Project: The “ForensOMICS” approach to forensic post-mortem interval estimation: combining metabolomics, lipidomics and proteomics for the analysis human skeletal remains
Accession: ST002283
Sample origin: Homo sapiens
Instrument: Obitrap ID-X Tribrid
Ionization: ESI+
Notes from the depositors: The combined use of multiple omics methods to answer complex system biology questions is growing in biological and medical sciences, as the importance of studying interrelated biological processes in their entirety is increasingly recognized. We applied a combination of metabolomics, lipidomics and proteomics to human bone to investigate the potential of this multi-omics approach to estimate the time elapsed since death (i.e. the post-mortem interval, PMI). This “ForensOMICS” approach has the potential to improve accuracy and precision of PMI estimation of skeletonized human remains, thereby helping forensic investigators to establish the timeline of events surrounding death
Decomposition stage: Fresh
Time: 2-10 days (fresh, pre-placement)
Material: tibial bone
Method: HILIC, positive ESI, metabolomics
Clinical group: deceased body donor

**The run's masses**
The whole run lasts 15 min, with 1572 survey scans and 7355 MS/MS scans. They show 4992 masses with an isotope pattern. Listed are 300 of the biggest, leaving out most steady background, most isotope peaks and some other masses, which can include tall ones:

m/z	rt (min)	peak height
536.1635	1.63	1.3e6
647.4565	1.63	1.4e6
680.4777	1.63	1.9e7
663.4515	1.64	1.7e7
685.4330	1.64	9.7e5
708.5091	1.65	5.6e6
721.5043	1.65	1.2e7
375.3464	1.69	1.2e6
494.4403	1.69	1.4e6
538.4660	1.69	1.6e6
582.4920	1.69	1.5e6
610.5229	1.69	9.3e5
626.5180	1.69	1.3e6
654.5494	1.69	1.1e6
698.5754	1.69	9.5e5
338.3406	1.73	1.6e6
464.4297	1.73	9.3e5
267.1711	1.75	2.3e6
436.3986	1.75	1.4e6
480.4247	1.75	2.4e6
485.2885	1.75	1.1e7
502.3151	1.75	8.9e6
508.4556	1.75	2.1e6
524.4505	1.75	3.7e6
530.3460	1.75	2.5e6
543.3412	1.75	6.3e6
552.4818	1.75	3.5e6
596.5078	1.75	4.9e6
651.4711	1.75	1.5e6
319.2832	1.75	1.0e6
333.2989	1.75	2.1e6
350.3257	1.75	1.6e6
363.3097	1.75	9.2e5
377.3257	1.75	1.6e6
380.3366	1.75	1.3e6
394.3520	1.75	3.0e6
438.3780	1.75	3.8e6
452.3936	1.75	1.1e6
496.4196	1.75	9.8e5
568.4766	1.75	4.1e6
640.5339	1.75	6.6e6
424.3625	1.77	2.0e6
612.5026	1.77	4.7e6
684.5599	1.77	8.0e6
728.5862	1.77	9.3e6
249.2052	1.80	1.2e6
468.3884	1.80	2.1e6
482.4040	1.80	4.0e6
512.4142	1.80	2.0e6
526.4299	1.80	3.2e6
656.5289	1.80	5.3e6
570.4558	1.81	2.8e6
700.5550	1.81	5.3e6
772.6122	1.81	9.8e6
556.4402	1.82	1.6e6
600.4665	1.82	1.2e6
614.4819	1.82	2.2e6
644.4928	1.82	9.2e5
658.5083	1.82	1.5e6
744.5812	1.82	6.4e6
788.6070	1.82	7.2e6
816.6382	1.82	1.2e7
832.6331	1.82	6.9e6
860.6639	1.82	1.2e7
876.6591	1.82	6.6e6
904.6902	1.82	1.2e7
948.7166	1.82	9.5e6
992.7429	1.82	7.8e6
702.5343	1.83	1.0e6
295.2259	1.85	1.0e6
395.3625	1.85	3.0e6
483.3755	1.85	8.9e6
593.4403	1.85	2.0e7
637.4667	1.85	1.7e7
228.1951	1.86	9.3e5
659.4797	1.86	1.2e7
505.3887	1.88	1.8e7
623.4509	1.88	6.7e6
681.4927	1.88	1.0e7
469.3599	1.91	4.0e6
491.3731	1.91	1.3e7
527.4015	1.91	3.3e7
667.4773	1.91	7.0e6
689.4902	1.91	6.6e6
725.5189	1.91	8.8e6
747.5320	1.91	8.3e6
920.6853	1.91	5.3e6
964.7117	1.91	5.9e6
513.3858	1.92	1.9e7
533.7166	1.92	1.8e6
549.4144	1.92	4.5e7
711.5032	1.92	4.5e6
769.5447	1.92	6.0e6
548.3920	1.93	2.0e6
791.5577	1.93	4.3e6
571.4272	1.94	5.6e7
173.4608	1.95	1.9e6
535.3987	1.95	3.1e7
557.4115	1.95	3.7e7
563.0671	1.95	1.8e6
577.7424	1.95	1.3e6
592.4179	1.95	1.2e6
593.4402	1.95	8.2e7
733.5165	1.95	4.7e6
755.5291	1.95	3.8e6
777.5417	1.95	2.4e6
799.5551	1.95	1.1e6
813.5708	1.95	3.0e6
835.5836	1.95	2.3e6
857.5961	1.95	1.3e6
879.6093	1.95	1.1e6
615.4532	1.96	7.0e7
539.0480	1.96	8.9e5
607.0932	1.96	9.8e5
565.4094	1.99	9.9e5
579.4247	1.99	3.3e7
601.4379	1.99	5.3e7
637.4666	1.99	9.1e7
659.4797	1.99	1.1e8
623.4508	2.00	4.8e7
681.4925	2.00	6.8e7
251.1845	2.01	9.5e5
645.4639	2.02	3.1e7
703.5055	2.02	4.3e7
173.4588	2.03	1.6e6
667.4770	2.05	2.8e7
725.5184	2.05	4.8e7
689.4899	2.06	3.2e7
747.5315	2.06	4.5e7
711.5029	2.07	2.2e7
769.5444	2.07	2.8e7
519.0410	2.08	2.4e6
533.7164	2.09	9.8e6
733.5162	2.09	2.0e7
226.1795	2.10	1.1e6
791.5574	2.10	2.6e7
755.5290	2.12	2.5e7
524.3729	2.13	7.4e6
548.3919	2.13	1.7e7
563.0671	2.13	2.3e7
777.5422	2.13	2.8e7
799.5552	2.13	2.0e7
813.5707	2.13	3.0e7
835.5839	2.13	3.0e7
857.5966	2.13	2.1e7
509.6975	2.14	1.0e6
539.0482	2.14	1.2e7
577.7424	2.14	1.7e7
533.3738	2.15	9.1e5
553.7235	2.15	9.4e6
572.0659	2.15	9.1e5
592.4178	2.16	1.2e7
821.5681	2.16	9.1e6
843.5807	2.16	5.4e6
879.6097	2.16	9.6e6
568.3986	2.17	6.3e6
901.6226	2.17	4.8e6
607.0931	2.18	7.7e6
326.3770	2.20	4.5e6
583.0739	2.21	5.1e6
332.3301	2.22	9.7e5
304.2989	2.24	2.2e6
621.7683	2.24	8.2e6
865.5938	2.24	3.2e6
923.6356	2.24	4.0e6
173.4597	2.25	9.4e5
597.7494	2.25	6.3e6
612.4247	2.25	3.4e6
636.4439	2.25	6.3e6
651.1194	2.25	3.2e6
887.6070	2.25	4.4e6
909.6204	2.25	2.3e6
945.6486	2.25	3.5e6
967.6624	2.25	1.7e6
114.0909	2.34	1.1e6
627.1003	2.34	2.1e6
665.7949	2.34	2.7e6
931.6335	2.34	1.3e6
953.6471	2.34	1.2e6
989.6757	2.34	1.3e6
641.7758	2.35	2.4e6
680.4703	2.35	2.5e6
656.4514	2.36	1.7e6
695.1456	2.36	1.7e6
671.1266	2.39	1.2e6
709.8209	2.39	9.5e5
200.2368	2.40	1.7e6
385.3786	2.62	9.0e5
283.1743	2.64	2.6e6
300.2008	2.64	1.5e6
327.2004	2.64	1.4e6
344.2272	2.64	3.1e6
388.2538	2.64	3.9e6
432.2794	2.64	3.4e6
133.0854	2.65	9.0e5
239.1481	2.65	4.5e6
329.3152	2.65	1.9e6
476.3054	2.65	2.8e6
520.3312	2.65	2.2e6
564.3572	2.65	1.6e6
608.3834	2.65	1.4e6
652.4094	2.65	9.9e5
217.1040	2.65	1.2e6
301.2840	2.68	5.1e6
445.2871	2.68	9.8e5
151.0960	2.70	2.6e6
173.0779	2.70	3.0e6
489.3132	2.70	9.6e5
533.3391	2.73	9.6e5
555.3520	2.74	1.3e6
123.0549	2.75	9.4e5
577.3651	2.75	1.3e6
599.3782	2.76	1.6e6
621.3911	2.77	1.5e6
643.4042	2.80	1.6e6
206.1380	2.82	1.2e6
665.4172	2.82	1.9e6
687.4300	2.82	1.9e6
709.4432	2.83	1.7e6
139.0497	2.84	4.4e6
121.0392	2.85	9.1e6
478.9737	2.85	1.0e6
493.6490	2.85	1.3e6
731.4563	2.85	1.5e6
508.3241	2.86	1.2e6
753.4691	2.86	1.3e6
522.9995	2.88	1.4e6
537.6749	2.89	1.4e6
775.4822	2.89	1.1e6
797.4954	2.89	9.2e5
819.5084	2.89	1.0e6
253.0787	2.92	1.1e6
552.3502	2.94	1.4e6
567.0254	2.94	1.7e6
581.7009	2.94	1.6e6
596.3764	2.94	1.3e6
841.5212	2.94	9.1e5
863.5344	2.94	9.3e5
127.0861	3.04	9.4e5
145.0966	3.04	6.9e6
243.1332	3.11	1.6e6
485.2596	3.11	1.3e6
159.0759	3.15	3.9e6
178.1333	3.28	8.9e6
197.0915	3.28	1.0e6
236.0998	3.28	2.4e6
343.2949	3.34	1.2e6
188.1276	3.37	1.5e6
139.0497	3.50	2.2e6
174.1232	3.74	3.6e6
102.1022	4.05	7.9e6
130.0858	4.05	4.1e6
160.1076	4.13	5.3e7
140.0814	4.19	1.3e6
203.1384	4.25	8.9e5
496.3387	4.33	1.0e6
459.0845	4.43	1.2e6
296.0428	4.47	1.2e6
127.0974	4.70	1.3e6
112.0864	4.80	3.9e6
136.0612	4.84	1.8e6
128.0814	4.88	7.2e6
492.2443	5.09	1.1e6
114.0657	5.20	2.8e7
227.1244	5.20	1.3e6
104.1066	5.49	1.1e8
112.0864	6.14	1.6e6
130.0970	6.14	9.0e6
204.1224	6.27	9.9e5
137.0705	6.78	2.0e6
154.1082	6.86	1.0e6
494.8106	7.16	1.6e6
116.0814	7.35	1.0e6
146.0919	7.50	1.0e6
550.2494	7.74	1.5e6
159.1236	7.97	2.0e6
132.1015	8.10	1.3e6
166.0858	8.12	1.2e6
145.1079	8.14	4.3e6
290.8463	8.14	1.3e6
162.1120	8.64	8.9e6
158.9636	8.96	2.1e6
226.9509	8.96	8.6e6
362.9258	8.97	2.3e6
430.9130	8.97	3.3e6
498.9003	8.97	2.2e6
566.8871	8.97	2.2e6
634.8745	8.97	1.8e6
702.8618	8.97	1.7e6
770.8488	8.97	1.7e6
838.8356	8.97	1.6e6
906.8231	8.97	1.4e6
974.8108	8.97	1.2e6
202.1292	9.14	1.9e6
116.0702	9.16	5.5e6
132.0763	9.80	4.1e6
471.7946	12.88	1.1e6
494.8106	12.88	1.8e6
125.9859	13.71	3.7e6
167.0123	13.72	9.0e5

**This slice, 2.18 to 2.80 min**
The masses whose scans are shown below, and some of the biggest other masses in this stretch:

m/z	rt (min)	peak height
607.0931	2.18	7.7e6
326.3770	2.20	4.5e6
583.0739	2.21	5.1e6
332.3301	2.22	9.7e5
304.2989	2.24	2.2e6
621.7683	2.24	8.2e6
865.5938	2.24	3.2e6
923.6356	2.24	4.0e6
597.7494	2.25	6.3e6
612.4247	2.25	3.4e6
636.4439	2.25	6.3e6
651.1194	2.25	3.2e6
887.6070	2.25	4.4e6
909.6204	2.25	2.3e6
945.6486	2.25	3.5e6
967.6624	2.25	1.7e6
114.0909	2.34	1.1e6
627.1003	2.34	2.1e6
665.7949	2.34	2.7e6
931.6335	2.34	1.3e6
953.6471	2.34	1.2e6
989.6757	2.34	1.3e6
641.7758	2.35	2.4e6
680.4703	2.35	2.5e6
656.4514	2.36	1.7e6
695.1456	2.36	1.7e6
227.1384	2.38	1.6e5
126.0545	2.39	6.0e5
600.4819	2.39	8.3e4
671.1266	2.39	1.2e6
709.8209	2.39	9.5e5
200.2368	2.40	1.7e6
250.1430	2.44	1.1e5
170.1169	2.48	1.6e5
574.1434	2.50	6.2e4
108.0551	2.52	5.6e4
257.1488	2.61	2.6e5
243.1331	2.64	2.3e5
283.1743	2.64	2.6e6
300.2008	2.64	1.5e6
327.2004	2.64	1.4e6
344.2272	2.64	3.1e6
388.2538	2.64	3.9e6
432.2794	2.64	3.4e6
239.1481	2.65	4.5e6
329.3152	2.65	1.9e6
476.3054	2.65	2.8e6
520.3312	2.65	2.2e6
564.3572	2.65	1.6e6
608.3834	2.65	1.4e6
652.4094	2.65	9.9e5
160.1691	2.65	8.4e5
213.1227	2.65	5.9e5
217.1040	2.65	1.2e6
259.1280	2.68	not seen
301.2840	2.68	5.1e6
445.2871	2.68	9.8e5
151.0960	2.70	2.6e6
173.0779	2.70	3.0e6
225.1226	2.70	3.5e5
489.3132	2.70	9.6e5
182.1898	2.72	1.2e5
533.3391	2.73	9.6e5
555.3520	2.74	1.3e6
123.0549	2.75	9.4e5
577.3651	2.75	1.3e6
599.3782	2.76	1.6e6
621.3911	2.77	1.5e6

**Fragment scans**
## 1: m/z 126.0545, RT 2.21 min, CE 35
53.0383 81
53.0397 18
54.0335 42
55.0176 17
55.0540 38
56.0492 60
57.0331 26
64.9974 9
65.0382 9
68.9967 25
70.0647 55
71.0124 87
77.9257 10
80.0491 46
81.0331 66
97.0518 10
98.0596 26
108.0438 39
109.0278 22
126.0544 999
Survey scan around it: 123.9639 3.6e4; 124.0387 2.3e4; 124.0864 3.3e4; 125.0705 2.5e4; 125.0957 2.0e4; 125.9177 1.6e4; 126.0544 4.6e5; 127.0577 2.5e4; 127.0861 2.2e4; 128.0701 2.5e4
Ion C6H8NO2+, likely [M+H]+ of C6H7NO2; structure open.
Peak assignments:
- 53.0383 C4H5+
- 54.0335 C3H4N+
- 55.0176 C3H3O+
- 55.0540 C4H7+
- 56.0492 C3H6N+
- 57.0331 C3H5O+
- 65.0382 C5H5+
- 68.9967 C3HO2+
- 70.0647 C4H8N+
- 71.0124 C3H3O2+
- 80.0491 C5H6N+
- 81.0331 C5H5O+
- 98.0596 C5H8NO+
- 108.0438 C6H6NO+
- 109.0278 C6H5O2+
- 126.0544 C6H8NO2+ (precursor)
Ranked candidates for C6H7NO2 [M+H]+:
- 2-methyl-4H-1,4-oxazepin-5-one, CC1=CNC(=O)C=CO1: 6%
- Cc1occc(=O)c1N (in silico): 4%
- Cc1c(N)occc1=O (in silico): 3%
- other: 87%

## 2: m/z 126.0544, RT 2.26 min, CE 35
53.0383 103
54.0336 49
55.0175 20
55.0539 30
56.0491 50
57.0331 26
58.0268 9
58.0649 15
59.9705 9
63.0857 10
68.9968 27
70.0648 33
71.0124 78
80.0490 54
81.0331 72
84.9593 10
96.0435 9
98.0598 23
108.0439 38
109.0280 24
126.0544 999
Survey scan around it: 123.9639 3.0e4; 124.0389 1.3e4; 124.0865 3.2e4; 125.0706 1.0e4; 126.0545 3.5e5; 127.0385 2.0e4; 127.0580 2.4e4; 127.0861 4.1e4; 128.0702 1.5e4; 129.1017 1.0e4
Ion C6H8NO2+, likely [M+H]+ of C6H7NO2; structure open.
Peak assignments:
- 53.0383 C4H5+
- 54.0336 C3H4N+
- 55.0175 C3H3O+
- 55.0539 C4H7+
- 56.0491 C3H6N+
- 57.0331 C3H5O+
- 68.9968 C3HO2+
- 70.0648 C4H8N+
- 71.0124 C3H3O2+
- 80.0490 C5H6N+
- 81.0331 C5H5O+
- 96.0435 C5H6NO+
- 98.0598 C5H8NO+
- 108.0439 C6H6NO+
- 109.0280 C6H5O2+
- 126.0544 C6H8NO2+ (precursor)
Ranked candidates for C6H7NO2 [M+H]+:
- 2-methyl-4H-1,4-oxazepin-5-one, CC1=CNC(=O)C=CO1: 6%
- Cc1occc(=O)c1N (in silico): 4%
- Cc1c(N)occc1=O (in silico): 3%
- other: 87%

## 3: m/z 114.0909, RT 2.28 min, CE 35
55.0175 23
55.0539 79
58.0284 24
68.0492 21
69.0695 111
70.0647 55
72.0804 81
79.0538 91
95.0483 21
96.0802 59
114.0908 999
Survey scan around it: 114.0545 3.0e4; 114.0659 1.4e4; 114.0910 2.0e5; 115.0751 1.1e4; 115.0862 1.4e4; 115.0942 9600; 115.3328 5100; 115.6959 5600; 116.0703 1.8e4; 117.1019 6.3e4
Ion formula C6H12NO+; adduct and structure open.
Peak assignments:
- 55.0175 C3H3O+
- 55.0539 C4H7+
- 58.0284 C2H4NO+
- 68.0492 C4H6N+
- 69.0695 C5H9+
- 70.0647 C4H8N+
- 72.0804 C4H10N+
- 79.0538 C6H7+
- 96.0802 C6H10N+
- 114.0908 C6H12NO+ (precursor)

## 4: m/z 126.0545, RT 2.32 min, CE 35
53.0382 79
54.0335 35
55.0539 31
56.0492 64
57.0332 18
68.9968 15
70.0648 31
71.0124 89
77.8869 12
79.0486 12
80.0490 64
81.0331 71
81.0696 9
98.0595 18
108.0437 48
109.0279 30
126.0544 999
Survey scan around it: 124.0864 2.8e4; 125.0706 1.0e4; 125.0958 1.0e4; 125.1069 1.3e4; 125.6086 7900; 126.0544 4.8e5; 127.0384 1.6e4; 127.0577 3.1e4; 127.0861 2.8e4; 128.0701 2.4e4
Ion C6H8NO2+, likely [M+H]+ of C6H7NO2; structure open.
Peak assignments:
- 53.0382 C4H5+
- 54.0335 C3H4N+
- 55.0539 C4H7+
- 56.0492 C3H6N+
- 57.0332 C3H5O+
- 68.9968 C3HO2+
- 70.0648 C4H8N+
- 71.0124 C3H3O2+
- 80.0490 C5H6N+
- 81.0331 C5H5O+
- 98.0595 C5H8NO+
- 108.0437 C6H6NO+
- 109.0279 C6H5O2+
- 126.0544 C6H8NO2+ (precursor)
Ranked candidates for C6H7NO2 [M+H]+:
- 2-methyl-4H-1,4-oxazepin-5-one, CC1=CNC(=O)C=CO1: 6%
- Cc1occc(=O)c1N (in silico): 4%
- Cc1c(N)occc1=O (in silico): 3%
- other: 87%

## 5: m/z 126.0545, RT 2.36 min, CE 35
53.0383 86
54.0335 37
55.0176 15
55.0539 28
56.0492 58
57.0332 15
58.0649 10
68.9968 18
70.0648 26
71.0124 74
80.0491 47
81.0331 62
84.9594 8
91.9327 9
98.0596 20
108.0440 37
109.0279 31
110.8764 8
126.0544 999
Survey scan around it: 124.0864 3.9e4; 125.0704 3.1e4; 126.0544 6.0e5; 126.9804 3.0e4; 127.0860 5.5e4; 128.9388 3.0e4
Ion C6H8NO2+, likely [M+H]+ of C6H7NO2; structure open.
Peak assignments:
- 53.0383 C4H5+
- 54.0335 C3H4N+
- 55.0176 C3H3O+
- 55.0539 C4H7+
- 56.0492 C3H6N+
- 57.0332 C3H5O+
- 68.9968 C3HO2+
- 70.0648 C4H8N+
- 71.0124 C3H3O2+
- 80.0491 C5H6N+
- 81.0331 C5H5O+
- 98.0596 C5H8NO+
- 108.0440 C6H6NO+
- 109.0279 C6H5O2+
- 126.0544 C6H8NO2+ (precursor)
Ranked candidates for C6H7NO2 [M+H]+:
- 2-methyl-4H-1,4-oxazepin-5-one, CC1=CNC(=O)C=CO1: 6%
- Cc1occc(=O)c1N (in silico): 4%
- Cc1c(N)occc1=O (in silico): 3%
- other: 87%

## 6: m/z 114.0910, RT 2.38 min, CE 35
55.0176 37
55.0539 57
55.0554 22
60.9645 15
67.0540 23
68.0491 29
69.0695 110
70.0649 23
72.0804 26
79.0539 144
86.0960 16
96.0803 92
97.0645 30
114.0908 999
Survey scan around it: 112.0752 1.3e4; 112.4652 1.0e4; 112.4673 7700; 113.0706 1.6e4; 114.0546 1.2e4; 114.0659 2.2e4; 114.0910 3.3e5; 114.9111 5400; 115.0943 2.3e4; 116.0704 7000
Ion formula C6H12NO+; adduct and structure open.
Peak assignments:
- 55.0176 C3H3O+
- 55.0539 C4H7+
- 67.0540 C5H7+
- 68.0491 C4H6N+
- 69.0695 C5H9+
- 70.0649 C4H8N+
- 72.0804 C4H10N+
- 79.0539 C6H7+
- 86.0960 C5H12N+
- 96.0803 C6H10N+
- 97.0645 C6H9O+
- 114.0908 C6H12NO+ (precursor)

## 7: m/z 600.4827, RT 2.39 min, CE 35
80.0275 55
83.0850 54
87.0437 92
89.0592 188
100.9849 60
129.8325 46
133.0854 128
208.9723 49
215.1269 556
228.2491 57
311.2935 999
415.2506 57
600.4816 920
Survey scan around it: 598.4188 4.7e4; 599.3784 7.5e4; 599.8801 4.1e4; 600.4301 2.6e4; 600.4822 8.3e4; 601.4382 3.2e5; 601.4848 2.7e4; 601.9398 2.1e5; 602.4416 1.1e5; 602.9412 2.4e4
Tentative formulas, best first: C34H66NO7+, score 0.60. Assuming C34H66NO7+: assigned product ions: 311.2935 C20H39O2+, 215.1269 C11H19O4+, 87.0437 C4H7O2+, 83.0850 C6H11+. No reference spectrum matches.

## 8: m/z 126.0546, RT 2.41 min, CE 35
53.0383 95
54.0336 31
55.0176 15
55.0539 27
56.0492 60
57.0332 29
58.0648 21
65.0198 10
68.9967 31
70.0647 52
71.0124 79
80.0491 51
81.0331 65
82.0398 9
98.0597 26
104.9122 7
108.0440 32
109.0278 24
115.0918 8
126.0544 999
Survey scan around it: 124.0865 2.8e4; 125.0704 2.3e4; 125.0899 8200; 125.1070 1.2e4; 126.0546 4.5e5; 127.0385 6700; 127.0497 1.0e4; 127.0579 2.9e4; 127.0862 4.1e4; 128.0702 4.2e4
Ion C6H8NO2+, likely [M+H]+ of C6H7NO2; structure open.
Peak assignments:
- 53.0383 C4H5+
- 54.0336 C3H4N+
- 55.0176 C3H3O+
- 55.0539 C4H7+
- 56.0492 C3H6N+
- 57.0332 C3H5O+
- 68.9967 C3HO2+
- 70.0647 C4H8N+
- 71.0124 C3H3O2+
- 80.0491 C5H6N+
- 81.0331 C5H5O+
- 98.0597 C5H8NO+
- 108.0440 C6H6NO+
- 109.0278 C6H5O2+
- 126.0544 C6H8NO2+ (precursor)
Ranked candidates for C6H7NO2 [M+H]+:
- 2-methyl-4H-1,4-oxazepin-5-one, CC1=CNC(=O)C=CO1: 6%
- Cc1occc(=O)c1N (in silico): 4%
- Cc1c(N)occc1=O (in silico): 3%
- other: 87%

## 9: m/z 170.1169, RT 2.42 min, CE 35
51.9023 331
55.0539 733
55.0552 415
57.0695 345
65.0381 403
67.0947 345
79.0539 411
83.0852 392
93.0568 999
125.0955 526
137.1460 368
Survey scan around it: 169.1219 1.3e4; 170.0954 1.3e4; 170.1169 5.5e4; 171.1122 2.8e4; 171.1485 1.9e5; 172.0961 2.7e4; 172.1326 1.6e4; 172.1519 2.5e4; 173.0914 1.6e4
Ion formula C9H16NO2+; adduct and structure open.
Peak assignments:
- 55.0539 C4H7+
- 57.0695 C4H9+
- 65.0381 C5H5+
- 79.0539 C6H7+
- 83.0852 C6H11+
- 93.0568 C6H7N+•
- 125.0955 C8H13O+

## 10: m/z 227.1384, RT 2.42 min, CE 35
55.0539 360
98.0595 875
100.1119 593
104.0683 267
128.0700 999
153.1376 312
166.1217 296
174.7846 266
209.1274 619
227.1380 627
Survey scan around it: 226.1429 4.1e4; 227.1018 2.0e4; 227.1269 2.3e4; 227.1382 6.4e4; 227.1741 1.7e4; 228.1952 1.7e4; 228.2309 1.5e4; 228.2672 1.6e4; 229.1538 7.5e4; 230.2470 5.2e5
Ion formula C11H19N2O3+; adduct and structure open.
Peak assignments:
- 55.0539 C4H7+
- 98.0595 C5H8NO+
- 100.1119 C6H14N+
- 128.0700 C6H10NO2+
- 153.1376 C9H17N2+
- 166.1217 C10H16NO+
- 209.1274 C11H17N2O2+
- 227.1380 C11H19N2O3+ (precursor)
Ranked candidates for C11H18N2O3 [M+H]+:
- 1-(pyrrolidine-1-carbonyl)piperidine-3-carboxylic acid, O=C(O)C1CCCN(C(=O)N2CCCC2)C1: 32%
- 3-(pyrrolidine-1-carbonyl)piperidine-1-carboxylic acid, O=C(O)N1CCCC(C(=O)N2CCCC2)C1: 3%
- other: 65%

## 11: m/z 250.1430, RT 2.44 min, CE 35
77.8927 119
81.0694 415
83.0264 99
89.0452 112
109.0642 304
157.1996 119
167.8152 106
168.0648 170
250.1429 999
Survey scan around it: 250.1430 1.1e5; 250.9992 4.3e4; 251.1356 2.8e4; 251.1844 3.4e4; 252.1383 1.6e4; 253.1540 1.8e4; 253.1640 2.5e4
Ion formula C14H20NO3+; adduct and structure open.
Peak assignments:
- 81.0694 C6H9+
- 109.0642 C7H9O+
- 168.0648 C8H10NO3+
- 250.1429 C14H20NO3+ (precursor)

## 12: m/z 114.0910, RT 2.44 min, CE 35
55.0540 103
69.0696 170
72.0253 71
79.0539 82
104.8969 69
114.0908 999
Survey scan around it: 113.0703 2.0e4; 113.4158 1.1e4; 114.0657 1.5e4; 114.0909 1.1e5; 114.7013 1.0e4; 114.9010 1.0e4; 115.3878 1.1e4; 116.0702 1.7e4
Ion formula C6H12NO+; adduct and structure open.
Peak assignments:
- 55.0540 C4H7+
- 69.0696 C5H9+
- 79.0539 C6H7+
- 114.0908 C6H12NO+ (precursor)

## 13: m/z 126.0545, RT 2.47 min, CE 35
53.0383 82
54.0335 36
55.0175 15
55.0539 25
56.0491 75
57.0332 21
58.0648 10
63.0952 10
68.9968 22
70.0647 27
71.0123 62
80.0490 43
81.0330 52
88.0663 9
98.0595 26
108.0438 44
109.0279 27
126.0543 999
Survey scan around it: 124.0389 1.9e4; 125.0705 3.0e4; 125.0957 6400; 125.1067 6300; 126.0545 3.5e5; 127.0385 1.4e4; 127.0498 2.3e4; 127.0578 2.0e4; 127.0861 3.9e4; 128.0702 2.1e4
Ion C6H8NO2+, likely [M+H]+ of C6H7NO2; structure open.
Peak assignments:
- 53.0383 C4H5+
- 54.0335 C3H4N+
- 55.0175 C3H3O+
- 55.0539 C4H7+
- 56.0491 C3H6N+
- 57.0332 C3H5O+
- 68.9968 C3HO2+
- 70.0647 C4H8N+
- 71.0123 C3H3O2+
- 80.0490 C5H6N+
- 81.0330 C5H5O+
- 98.0595 C5H8NO+
- 108.0438 C6H6NO+
- 109.0279 C6H5O2+
- 126.0543 C6H8NO2+ (precursor)
Ranked candidates for C6H7NO2 [M+H]+:
- 2-methyl-4H-1,4-oxazepin-5-one, CC1=CNC(=O)C=CO1: 6%
- Cc1occc(=O)c1N (in silico): 4%
- Cc1c(N)occc1=O (in silico): 3%
- other: 87%

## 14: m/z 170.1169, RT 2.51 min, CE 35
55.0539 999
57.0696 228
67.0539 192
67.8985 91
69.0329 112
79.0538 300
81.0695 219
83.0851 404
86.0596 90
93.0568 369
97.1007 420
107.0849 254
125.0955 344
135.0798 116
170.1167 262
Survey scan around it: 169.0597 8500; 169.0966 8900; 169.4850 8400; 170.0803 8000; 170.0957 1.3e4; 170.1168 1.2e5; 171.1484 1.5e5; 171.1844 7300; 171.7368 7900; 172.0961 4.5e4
Ion formula C9H16NO2+; adduct and structure open.
Peak assignments:
- 55.0539 C4H7+
- 57.0696 C4H9+
- 67.0539 C5H7+
- 69.0329 C4H5O+
- 79.0538 C6H7+
- 81.0695 C6H9+
- 83.0851 C6H11+
- 86.0596 C4H8NO+
- 93.0568 C6H7N+•
- 97.1007 C7H13+
- 107.0849 C8H11+
- 125.0955 C8H13O+
- 135.0798 C9H11O+
- 170.1167 C9H16NO2+ (precursor)

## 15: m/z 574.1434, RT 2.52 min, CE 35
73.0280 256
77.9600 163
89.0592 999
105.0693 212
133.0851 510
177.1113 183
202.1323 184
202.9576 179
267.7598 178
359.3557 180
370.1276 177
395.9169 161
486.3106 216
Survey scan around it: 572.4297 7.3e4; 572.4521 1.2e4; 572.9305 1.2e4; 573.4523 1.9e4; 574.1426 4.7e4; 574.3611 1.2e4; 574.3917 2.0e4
Tentative formulas, best first: C25H30NNaO11P+, score 0.21. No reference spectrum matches.

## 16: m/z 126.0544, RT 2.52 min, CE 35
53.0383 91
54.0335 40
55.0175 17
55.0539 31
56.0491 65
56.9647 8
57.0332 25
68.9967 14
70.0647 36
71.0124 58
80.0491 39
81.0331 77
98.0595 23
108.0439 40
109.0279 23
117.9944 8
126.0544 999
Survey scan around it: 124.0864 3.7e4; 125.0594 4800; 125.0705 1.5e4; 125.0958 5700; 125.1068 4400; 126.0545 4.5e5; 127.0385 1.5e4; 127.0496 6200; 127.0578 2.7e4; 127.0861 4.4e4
Ion C6H8NO2+, likely [M+H]+ of C6H7NO2; structure open.
Peak assignments:
- 53.0383 C4H5+
- 54.0335 C3H4N+
- 55.0175 C3H3O+
- 55.0539 C4H7+
- 56.0491 C3H6N+
- 57.0332 C3H5O+
- 68.9967 C3HO2+
- 70.0647 C4H8N+
- 71.0124 C3H3O2+
- 80.0491 C5H6N+
- 81.0331 C5H5O+
- 98.0595 C5H8NO+
- 108.0439 C6H6NO+
- 109.0279 C6H5O2+
- 126.0544 C6H8NO2+ (precursor)
Ranked candidates for C6H7NO2 [M+H]+:
- 2-methyl-4H-1,4-oxazepin-5-one, CC1=CNC(=O)C=CO1: 6%
- Cc1occc(=O)c1N (in silico): 4%
- Cc1c(N)occc1=O (in silico): 3%
- other: 87%

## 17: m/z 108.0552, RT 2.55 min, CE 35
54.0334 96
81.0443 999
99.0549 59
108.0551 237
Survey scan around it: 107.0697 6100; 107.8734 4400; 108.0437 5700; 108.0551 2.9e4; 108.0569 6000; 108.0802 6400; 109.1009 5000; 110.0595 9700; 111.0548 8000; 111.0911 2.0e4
Ion C5H6N3+, likely [M+H]+ of C5H5N3; structure open.
Peak assignments:
- 54.0334 C3H4N+
- 81.0443 C4H5N2+
- 108.0551 C5H6N3+ (precursor)
Ranked candidates for C5H5N3 [M+H]+:
- 2-(1H-imidazol-5-yl)acetonitrile, N#CCc1cnc[nH]1: 41%
- other: 59%

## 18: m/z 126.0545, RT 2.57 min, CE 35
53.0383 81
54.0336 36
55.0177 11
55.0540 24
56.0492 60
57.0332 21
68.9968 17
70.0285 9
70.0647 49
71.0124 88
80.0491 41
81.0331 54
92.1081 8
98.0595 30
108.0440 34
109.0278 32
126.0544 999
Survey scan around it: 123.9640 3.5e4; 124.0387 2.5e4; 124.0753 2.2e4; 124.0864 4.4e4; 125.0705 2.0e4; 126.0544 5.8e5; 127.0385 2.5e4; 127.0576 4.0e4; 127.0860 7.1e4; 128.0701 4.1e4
Ion formula C6H8NO2+; adduct and structure open.
Peak assignments:
- 53.0383 C4H5+
- 54.0336 C3H4N+
- 55.0177 C3H3O+
- 55.0540 C4H7+
- 56.0492 C3H6N+
- 57.0332 C3H5O+
- 68.9968 C3HO2+
- 70.0285 C3H4NO+
- 70.0647 C4H8N+
- 71.0124 C3H3O2+
- 80.0491 C5H6N+
- 81.0331 C5H5O+
- 98.0595 C5H8NO+
- 108.0440 C6H6NO+
- 109.0278 C6H5O2+
- 126.0544 C6H8NO2+ (precursor)

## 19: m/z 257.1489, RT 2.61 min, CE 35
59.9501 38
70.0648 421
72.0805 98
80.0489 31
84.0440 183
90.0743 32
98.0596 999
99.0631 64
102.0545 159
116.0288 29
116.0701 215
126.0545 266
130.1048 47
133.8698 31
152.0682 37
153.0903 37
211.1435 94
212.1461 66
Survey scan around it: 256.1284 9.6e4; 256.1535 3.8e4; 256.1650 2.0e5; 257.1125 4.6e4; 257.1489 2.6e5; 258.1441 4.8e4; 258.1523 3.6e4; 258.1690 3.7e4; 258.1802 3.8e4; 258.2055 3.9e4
Ion C12H21N2O4+, likely [M+H]+ of C12H20N2O4; structure open.
Peak assignments:
- 70.0648 C4H8N+
- 72.0805 C4H10N+
- 84.0440 C4H6NO+
- 98.0596 C5H8NO+
- 102.0545 C4H8NO2+
- 116.0701 C5H10NO2+
- 126.0545 C6H8NO2+
- 211.1435 C11H19N2O2+
Ranked candidates for C12H20N2O4 [M+H]+:
- CCC(C)C(NC(=O)CN1CCCC1=O)C(=O)O: 16%
- CCC(C)C(NC(=O)C1CCCN1C=O)C(=O)O (in silico): 12%
- other: 72%

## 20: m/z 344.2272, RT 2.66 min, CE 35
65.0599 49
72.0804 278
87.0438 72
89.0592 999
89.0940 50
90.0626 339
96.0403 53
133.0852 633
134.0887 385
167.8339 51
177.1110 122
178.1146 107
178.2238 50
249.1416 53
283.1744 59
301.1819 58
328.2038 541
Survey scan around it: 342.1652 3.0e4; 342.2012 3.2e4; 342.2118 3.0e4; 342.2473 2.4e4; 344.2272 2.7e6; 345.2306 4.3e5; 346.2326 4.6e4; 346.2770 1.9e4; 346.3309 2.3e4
Ion formula C14H34NO8+; adduct and structure open.
Peak assignments:
- 87.0438 C4H7O2+
- 89.0592 C4H9O2+
- 133.0852 C6H13O3+
- 177.1110 C8H17O4+
- 283.1744 C12H27O7+

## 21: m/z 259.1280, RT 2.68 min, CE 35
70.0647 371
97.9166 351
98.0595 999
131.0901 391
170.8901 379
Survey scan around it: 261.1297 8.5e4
Ion C11H19N2O5+, likely [M+H]+ of C11H18N2O5; structure open.
Peak assignments:
- 70.0647 C4H8N+
- 98.0595 C5H8NO+

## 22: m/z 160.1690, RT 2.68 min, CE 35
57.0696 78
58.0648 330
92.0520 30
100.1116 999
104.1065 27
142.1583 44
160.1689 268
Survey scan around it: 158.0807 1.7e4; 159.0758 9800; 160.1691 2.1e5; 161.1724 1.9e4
Ion C9H22NO+, likely [M+H]+ of C9H21NO; structure open.
Peak assignments:
- 57.0696 C4H9+
- 58.0648 C3H8N+
- 100.1116 C6H14N+
- 142.1583 C9H20N+
- 160.1689 C9H22NO+ (precursor)
Ranked candidates for C9H21NO [M+H]+:
- 4-[butyl(methyl)amino]butan-2-ol, CCCCN(C)CCC(C)O (in silico): 15%
- other: 85%

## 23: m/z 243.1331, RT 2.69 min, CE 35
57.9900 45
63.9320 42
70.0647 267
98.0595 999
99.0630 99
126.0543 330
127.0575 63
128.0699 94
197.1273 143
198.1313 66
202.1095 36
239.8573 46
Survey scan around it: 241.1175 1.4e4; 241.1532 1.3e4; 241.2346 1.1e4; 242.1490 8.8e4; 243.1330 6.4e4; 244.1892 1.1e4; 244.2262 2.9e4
Ion C11H19N2O4+, likely [M+H]+ of C11H18N2O4; structure open.
Peak assignments:
- 70.0647 C4H8N+
- 98.0595 C5H8NO+
- 126.0543 C6H8NO2+
- 128.0699 C6H10NO2+
- 197.1273 C10H17N2O2+
Ranked candidates for C11H18N2O4 [M+H]+:
- CC(C)C(NC(=O)CN1CCCC1=O)C(=O)O: 8%
- CC(C)C(NC(=O)C1CCCN1C=O)C(=O)O (in silico): 5%
- other: 87%

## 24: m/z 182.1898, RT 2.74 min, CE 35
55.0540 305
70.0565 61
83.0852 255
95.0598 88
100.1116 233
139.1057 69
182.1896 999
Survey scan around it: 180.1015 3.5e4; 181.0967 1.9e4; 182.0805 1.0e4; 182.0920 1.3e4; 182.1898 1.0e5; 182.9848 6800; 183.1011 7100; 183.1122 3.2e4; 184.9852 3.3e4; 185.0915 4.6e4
Ion formula C12H24N+; adduct and structure open. Class: Organonitrogen compounds.
Peak assignments:
- 55.0540 C4H7+
- 83.0852 C6H11+
- 100.1116 C6H14N+
- 182.1896 C12H24N+ (precursor)

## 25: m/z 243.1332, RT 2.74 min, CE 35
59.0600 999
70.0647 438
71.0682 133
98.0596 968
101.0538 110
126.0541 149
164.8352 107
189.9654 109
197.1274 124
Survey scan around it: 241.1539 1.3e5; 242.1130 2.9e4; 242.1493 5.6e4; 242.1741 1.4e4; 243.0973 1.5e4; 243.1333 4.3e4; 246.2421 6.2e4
Ion C11H19N2O4+, likely [M+H]+ of C11H18N2O4; structure open. Class: Carboxylic acids and derivatives.
Peak assignments:
- 59.0600 C2H7N2+
- 70.0647 C4H8N+
- 98.0596 C5H8NO+
- 126.0541 C6H8NO2+
- 197.1274 C10H17N2O2+
Ranked candidates for C11H18N2O4 [M+H]+:
- CC(C)C(NC(=O)C1CCCN1C=O)C(=O)O (in silico): 8%
- CC(C)C(NC(=O)CN1CCCC1=O)C(=O)O: 5%
- other: 87%

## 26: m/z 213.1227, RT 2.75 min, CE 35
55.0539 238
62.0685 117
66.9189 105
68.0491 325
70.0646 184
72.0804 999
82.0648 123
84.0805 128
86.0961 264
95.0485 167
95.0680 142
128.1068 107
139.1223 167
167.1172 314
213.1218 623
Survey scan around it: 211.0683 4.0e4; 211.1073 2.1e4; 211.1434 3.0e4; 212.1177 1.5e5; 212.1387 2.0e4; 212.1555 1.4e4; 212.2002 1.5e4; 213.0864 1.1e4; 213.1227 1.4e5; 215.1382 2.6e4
Ion C10H17N2O3+, likely [M+H]+ of C10H16N2O3; structure open.
Peak assignments:
- 55.0539 C4H7+
- 68.0491 C4H6N+
- 70.0646 C4H8N+
- 72.0804 C4H10N+
- 82.0648 C5H8N+
- 84.0805 C5H10N+
- 86.0961 C5H12N+
- 95.0485 C6H7O+
- 128.1068 C7H14NO+
- 139.1223 C8H15N2+
- 167.1172 C9H15N2O+
- 213.1218 C10H17N2O3+ (precursor)
Ranked candidates for C10H16N2O3 [M+H]+:
- CC(C)C(NC(=O)C1CC=CN1)C(=O)O (in silico): 6%
- 2-(2-aminopent-4-ynoylamino)-3-methylbutanoic acid, C#CCC(N)C(=O)NC(C(=O)O)C(C)C: 4%
- 3-methyl-2-[[2-(prop-2-ynylamino)acetyl]amino]butanoic acid, C#CCNCC(=O)NC(C(=O)O)C(C)C: 3%
- other: 87%

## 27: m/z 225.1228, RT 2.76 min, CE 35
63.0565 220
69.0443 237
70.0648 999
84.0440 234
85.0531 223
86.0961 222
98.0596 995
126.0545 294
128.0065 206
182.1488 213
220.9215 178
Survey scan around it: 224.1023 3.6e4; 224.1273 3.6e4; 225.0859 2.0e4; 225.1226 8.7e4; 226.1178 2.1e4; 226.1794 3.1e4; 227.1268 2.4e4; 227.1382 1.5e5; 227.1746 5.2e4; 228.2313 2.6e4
Ion formula C11H17N2O3+; adduct and structure open.
Peak assignments:
- 69.0443 C3H5N2+
- 70.0648 C4H8N+
- 84.0440 C4H6NO+
- 86.0961 C5H12N+
- 98.0596 C5H8NO+
- 126.0545 C6H8NO2+
Ranked candidates:
- O=CC1CCCN1C(=O)C1CCCN1C=O as [M+H]+: 25%
- CC(C)C(NC(=O)C1CCCN1C=O)C(=O)O as [M+H-H2O]+ (in silico): 4%
- other: 71%

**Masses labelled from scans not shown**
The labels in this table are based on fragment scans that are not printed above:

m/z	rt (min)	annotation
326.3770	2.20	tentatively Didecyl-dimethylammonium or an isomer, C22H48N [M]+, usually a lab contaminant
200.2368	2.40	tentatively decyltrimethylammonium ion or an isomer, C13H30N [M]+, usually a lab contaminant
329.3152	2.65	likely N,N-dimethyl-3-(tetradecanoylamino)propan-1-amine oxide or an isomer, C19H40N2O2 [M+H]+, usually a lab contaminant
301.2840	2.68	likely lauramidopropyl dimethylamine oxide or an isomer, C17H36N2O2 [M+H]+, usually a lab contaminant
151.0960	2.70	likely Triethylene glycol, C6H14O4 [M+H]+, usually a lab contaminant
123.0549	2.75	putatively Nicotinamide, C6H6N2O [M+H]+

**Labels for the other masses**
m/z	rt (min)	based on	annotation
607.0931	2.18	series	probably a PEG-type polymer or detergent, one of a series with steps of C2H4O
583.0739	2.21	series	probably a PEG-type polymer or detergent, one of a series with steps of C2H4O
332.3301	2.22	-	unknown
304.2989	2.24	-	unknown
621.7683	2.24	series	probably a PEG-type polymer or detergent, one of a series with steps of C2H4O
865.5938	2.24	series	probably a PEG-type polymer or detergent, one of a series with steps of C2H4O
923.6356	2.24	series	probably a PEG-type polymer or detergent, one of a series with steps of C2H4O
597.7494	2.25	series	probably a PEG-type polymer or detergent, one of a series with steps of C2H4O
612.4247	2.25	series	probably a PEG-type polymer or detergent, one of a series with steps of C2H4O
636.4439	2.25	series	probably a PEG-type polymer or detergent, one of a series with steps of C2H4O
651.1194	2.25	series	probably a PEG-type polymer or detergent, one of a series with steps of C2H4O
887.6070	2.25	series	probably a PEG-type polymer or detergent, one of a series with steps of C2H4O
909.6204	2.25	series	probably a PEG-type polymer or detergent, one of a series with steps of C2H4O
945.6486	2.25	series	probably a PEG-type polymer or detergent, one of a series with steps of C2H4O
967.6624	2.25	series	probably a PEG-type polymer or detergent, one of a series with steps of C2H4O
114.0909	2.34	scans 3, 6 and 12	C6H12NO+
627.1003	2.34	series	probably a PEG-type polymer or detergent, one of a series with steps of C2H4O
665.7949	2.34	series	probably a PEG-type polymer or detergent, one of a series with steps of C2H4O
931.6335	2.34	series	probably a PEG-type polymer or detergent, one of a series with steps of C2H4O
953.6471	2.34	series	probably a PEG-type polymer or detergent, one of a series with steps of C2H4O
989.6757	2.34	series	probably a PEG-type polymer or detergent, one of a series with steps of C2H4O
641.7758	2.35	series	probably a PEG-type polymer or detergent, one of a series with steps of C2H4O
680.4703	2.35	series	probably a PEG-type polymer or detergent, one of a series with steps of C2H4O
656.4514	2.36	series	probably a PEG-type polymer or detergent, one of a series with steps of C2H4O
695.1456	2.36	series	probably a PEG-type polymer or detergent, one of a series with steps of C2H4O
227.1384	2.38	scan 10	C11H19N2O3+
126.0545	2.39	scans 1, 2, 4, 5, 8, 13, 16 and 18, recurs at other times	probably C6H7NO2 [M+H]+ (perhaps background, or a peak's tail)
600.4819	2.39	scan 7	unknown
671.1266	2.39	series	probably a PEG-type polymer or detergent, one of a series with steps of C2H4O
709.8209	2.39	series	probably a PEG-type polymer or detergent, one of a series with steps of C2H4O
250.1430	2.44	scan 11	C14H20NO3+
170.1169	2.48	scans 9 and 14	C9H16NO2+
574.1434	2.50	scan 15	unknown
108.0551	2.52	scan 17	probably C5H5N3 [M+H]+
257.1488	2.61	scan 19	probably C12H20N2O4 [M+H]+
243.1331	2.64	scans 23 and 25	probably C11H18N2O4 [M+H]+
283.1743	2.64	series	probably a PEG-type polymer or detergent, one of a series with steps of C2H4O
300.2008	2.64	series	probably a PEG-type polymer or detergent, one of a series with steps of C2H4O
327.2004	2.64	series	probably a PEG-type polymer or detergent, one of a series with steps of C2H4O
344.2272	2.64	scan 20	C14H34NO8+, in a PEG-type series, so probably a contaminant
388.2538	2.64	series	probably a PEG-type polymer or detergent, one of a series with steps of C2H4O
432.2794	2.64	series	probably a PEG-type polymer or detergent, one of a series with steps of C2H4O
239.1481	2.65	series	probably a PEG-type polymer or detergent, one of a series with steps of C2H4O
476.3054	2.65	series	probably a PEG-type polymer or detergent, one of a series with steps of C2H4O
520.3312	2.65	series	probably a PEG-type polymer or detergent, one of a series with steps of C2H4O
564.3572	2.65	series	probably a PEG-type polymer or detergent, one of a series with steps of C2H4O
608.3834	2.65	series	probably a PEG-type polymer or detergent, one of a series with steps of C2H4O
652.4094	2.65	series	probably a PEG-type polymer or detergent, one of a series with steps of C2H4O
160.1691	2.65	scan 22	probably C9H21NO [M+H]+
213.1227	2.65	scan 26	probably C10H16N2O3 [M+H]+
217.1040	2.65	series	probably a PEG-type polymer or detergent, one of a series with steps of C2H4O
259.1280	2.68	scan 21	probably C11H18N2O5 [M+H]+ (not in the survey scan, so doubtful)
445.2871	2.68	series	probably a PEG-type polymer or detergent, one of a series with steps of C2H4O
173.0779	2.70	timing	probably [M+Na]+ of the molecule that gives 151.0960 (likely Triethylene glycol), usually a lab contaminant
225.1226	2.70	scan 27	C11H17N2O3+
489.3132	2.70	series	probably a PEG-type polymer or detergent, one of a series with steps of C2H4O
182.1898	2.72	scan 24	C12H24N+
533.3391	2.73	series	probably a PEG-type polymer or detergent, one of a series with steps of C2H4O
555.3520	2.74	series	probably a PEG-type polymer or detergent, one of a series with steps of C2H4O
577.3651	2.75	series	probably a PEG-type polymer or detergent, one of a series with steps of C2H4O
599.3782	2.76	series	probably a PEG-type polymer or detergent, one of a series with steps of C2H4O
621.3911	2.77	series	probably a PEG-type polymer or detergent, one of a series with steps of C2H4O

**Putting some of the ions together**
- At 2.70 min, 2 masses probably come from one molecule, likely Triethylene glycol (C6H14O4), usually a lab contaminant: 151.0960 [M+H]+ and 173.0779 [M+Na]+.